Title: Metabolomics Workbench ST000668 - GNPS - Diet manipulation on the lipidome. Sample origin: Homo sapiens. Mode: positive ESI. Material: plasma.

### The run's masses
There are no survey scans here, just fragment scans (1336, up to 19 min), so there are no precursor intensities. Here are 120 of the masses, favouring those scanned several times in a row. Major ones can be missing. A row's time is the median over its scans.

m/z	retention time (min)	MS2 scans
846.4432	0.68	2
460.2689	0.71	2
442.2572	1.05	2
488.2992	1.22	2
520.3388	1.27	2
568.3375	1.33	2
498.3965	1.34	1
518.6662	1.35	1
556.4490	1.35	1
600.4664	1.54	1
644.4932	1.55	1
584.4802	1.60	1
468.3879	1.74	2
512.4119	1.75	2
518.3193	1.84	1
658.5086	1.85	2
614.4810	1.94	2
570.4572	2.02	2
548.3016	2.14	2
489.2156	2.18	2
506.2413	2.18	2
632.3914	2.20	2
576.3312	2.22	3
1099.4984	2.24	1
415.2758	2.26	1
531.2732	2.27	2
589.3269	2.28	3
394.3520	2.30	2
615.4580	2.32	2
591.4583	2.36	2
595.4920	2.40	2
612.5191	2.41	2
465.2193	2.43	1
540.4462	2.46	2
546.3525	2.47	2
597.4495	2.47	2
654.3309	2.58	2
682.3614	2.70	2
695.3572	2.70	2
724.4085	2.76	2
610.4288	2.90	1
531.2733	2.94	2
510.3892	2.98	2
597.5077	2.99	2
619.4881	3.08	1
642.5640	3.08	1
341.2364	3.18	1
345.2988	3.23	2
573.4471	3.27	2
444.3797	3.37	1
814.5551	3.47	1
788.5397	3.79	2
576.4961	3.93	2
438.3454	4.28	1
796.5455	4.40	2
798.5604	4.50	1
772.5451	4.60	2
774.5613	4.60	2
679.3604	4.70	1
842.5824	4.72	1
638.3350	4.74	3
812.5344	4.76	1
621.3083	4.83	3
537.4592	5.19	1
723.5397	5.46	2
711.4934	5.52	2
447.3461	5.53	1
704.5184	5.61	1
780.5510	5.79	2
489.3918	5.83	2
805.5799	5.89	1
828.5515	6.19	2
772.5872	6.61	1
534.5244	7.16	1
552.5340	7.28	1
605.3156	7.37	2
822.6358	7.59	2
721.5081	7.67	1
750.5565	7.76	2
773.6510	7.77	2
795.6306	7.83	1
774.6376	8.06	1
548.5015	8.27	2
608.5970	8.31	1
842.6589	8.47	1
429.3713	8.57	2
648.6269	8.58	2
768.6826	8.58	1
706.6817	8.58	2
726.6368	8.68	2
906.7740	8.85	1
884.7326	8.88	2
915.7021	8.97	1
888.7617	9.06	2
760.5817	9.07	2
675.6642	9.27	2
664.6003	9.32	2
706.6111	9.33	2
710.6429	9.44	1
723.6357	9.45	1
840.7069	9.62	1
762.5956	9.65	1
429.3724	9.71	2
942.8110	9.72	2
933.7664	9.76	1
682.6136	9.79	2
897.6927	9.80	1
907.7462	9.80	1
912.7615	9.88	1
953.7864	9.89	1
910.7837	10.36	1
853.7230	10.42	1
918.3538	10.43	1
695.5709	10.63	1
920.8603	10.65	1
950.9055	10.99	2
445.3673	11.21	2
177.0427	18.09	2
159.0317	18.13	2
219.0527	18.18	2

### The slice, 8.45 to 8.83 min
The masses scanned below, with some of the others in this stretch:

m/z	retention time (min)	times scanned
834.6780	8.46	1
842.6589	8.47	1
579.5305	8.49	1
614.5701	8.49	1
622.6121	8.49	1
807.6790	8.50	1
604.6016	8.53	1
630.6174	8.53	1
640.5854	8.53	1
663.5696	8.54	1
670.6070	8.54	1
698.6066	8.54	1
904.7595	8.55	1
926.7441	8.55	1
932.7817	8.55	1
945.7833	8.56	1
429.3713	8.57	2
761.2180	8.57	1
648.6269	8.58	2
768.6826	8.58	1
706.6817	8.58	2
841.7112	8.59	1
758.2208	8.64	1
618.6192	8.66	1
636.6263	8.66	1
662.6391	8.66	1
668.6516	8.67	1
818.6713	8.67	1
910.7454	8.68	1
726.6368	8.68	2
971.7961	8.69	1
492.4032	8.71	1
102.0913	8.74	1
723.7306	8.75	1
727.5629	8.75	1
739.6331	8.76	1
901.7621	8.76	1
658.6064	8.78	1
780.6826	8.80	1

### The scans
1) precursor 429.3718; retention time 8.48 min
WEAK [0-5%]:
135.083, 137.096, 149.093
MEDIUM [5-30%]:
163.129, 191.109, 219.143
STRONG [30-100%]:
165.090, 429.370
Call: Ion formula C29H49O2+; adduct and structure open. (p = 0.98).
Peak formulas, by exact mass:
- 137.096 C9H13O+
- 165.090 C10H13O2+
- 429.370 C29H49O2+ precursor

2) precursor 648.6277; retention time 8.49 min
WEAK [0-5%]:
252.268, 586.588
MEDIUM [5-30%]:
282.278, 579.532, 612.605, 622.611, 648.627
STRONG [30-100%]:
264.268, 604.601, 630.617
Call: Fragments are those of a ceramide. Mass fits Cer 18:1;O2/24:1, C42H81NO3, as [M+H]+.
Peak formulas, by exact mass:
- 252.268 C17H34N+
- 264.268 C18H34N+
- 282.278 C18H36NO+
- 586.588 C40H76NO+ loss of C2H6O2
- 604.601 C40H78NO2+ loss of C2H4O
- 612.605 C42H78NO+ loss of 2 H2O
- 622.611 C40H80NO3+ loss of C2H2
- 630.617 C42H80NO2+ loss of H2O
- 648.627 C42H82NO3+ precursor

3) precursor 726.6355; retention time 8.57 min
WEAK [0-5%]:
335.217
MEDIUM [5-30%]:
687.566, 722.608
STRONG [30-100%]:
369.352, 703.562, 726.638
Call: Ion formula probably C47H84NO4+. This scan alone may not settle the call.

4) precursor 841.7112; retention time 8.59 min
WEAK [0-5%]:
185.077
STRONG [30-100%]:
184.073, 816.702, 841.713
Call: Probably SM 44:2;O2, C49H97N2O6P, as [M+H]+. This scan alone may not settle the call. (p = 0.75).
Peak formulas, by exact mass:
- 184.073 C5H15NO4P+
- 841.713 C49H98N2O6P+ precursor

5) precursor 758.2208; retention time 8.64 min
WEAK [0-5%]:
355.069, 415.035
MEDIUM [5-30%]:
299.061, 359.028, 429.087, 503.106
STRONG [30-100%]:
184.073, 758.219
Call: Likely siloxane background ion. (p = 0.95)

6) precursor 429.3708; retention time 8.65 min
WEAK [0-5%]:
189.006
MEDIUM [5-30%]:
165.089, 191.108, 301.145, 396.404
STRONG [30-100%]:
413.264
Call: Ion formula probably C29H49O2+. This scan alone may not settle the call. Some main peaks are unassigned, so the spectrum may be mixed.

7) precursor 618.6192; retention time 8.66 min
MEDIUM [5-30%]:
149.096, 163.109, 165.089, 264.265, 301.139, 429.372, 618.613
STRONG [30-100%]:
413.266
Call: Ion formula probably C41H80NO2+. This scan alone may not settle the call. Some main peaks are unassigned, so the spectrum may be mixed.

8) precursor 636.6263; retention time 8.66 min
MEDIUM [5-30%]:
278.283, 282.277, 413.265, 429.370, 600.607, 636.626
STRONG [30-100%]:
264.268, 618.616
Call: The fragments point to ceramide: Cer 18:1;O2/23:0, C41H81NO3, [M+H]+.
Peak formulas, by exact mass:
- 264.268 C18H34N+
- 278.283 C19H36N+
- 282.277 C18H36NO+
- 600.607 C41H78NO+ loss of 2 H2O
- 618.616 C41H80NO2+ loss of H2O
- 636.626 C41H82NO3+ precursor

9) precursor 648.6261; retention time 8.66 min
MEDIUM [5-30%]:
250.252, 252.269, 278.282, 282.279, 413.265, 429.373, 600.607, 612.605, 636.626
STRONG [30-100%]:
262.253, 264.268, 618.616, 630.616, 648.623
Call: Lipid: Cer 42:2;O2 (C42H81NO3, [M+H]+). Only the total of carbons and double bonds is known.
Peak formulas, by exact mass:
- 250.252 C17H32N+
- 252.269 C17H34N+
- 262.253 C18H32N+
- 264.268 C18H34N+
- 278.282 C19H36N+
- 282.279 C18H36NO+
- 600.607 C41H78NO+ loss of CH4O2
- 612.605 C42H78NO+ loss of 2 H2O
- 618.616 C41H80NO2+ loss of CH2O
- 630.616 C42H80NO2+ loss of H2O
- 648.623 C42H82NO3+ precursor

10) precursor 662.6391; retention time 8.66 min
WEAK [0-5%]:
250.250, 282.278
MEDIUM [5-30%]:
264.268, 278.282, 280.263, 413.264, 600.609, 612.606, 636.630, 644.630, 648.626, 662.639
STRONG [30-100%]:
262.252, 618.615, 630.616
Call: Ion formula probably C43H84NO3+. (p = 0.69).
Peak formulas, by exact mass:
- 262.252 C18H32N+
- 264.268 C18H34N+
- 278.282 C19H36N+
- 280.263 C18H34NO+
- 282.278 C18H36NO+
- 600.609 C41H78NO+ loss of C2H6O2
- 612.606 C42H78NO+
- 618.615 C41H80NO2+ loss of C2H4O
- 630.616 C42H80NO2+ loss of CH4O
- 636.630 C41H82NO3+ loss of C2H2
- 644.630 C43H82NO2+ loss of H2O
- 648.626 C42H82NO3+ loss of CH2
- 662.639 C43H84NO3+ precursor

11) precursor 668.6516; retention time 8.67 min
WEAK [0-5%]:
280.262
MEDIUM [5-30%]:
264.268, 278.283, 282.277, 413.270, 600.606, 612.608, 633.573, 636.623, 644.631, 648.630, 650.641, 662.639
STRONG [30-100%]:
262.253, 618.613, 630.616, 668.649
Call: Precursor loses H2O to 650.641, CH4O to 636.623.

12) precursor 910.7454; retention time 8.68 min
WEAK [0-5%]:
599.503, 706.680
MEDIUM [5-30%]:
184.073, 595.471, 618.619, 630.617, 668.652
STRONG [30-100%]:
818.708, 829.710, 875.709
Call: Ion formula probably C57H100NO7+.
Peak formulas, by exact mass:
- 595.471 C39H63O4+
- 599.503 C39H67O4+
- 618.619 C41H80NO2+
- 630.617 C42H80NO2+
- 668.652 C42H86NO4+
- 829.710 C56H93O4+
- 875.709 C57H95O6+ loss of H2O + NH3

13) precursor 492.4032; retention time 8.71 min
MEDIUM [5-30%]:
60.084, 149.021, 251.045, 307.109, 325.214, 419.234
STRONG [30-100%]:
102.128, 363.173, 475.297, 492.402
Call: Ion formula C30H54NO4+; adduct and structure open. This scan alone may not settle the call.

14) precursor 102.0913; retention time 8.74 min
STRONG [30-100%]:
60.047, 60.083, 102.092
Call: Ion formula probably C5H12NO+.

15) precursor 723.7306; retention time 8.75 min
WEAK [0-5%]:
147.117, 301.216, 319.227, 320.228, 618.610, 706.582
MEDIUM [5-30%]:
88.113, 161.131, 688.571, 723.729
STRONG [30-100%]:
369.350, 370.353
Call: Fragments with one fitting formula: 88.113 C5H14N+. Ranked ion formulas (unconfirmed): C46H95N2O3+ 0.40.

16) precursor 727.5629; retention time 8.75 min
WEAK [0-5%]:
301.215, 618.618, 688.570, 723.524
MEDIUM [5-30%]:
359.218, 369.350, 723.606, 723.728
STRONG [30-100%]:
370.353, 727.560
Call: Ion formula probably C47H76NaO4+. This ion alone may not settle the call.

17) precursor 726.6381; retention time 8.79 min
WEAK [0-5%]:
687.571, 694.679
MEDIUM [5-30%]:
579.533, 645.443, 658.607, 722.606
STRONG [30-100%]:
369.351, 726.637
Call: A weak lead: CE 20:2;O2, C47H80O4, [M+NH4]+. (p = 0.58).
Peak formulas, by exact mass:
- 369.351 C27H45+
- 579.533 C37H71O4+
- 726.637 C47H84NO4+ precursor

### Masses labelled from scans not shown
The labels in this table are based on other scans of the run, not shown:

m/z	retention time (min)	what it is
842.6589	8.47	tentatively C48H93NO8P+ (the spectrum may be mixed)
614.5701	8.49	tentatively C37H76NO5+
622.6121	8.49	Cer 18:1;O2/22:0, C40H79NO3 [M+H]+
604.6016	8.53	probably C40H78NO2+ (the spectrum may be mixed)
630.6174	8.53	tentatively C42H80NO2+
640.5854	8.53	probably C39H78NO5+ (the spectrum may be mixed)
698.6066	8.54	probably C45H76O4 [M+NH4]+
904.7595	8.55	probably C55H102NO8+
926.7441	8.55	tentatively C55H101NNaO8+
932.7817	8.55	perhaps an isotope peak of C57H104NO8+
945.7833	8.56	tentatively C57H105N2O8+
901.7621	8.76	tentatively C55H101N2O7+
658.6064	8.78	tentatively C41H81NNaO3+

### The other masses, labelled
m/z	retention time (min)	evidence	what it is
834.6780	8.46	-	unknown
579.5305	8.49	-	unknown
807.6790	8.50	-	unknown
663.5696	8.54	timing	probably [M+H-H2O]+ of the molecule that gives 698.6066 (C45H76O4)
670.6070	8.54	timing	probably [M+Na]+ of the molecule that gives 648.6269 (Cer 18:1;O2/24:1)
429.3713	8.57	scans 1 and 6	C29H49O2+
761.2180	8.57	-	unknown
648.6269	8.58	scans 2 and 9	Cer 18:1;O2/24:1, C42H81NO3 [M+H]+
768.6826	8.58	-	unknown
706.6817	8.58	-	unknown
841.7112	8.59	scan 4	likely SM 44:2;O2, C49H97N2O6P [M+H]+
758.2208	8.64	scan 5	probably a siloxane background ion
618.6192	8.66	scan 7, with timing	probably [M+H-H2O]+ of the molecule that gives 636.6263 (Cer 18:1;O2/23:0)
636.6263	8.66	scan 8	Cer 18:1;O2/23:0, C41H81NO3 [M+H]+
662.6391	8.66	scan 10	tentatively C43H84NO3+
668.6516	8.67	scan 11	unknown
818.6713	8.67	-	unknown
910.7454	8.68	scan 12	tentatively C57H100NO7+
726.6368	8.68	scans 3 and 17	tentatively CE 20:2;O2, C47H80O4 [M+NH4]+
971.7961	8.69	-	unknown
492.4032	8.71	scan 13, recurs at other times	probably C30H54NO4+ (perhaps background, or a peak's tail)
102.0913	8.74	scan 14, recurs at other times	tentatively C5H12NO+ (perhaps background, or a peak's tail)
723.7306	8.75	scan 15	unknown
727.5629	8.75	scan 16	tentatively C47H76NaO4+
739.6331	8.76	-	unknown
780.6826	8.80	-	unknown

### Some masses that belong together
- At 8.54 min, 2 masses probably come from one molecule, C45H76O4: 698.6066 [M+NH4]+ and 663.5696 [M+H-H2O]+.
- At 8.58 min, 2 masses probably come from one molecule, Cer 18:1;O2/24:1 (C42H81NO3): 648.6269 [M+H]+ and 670.6070 [M+Na]+.
- At 8.66 min, 2 masses probably come from one molecule, Cer 18:1;O2/23:0 (C41H81NO3): 636.6263 [M+H]+ and 618.6192 [M+H-H2O]+.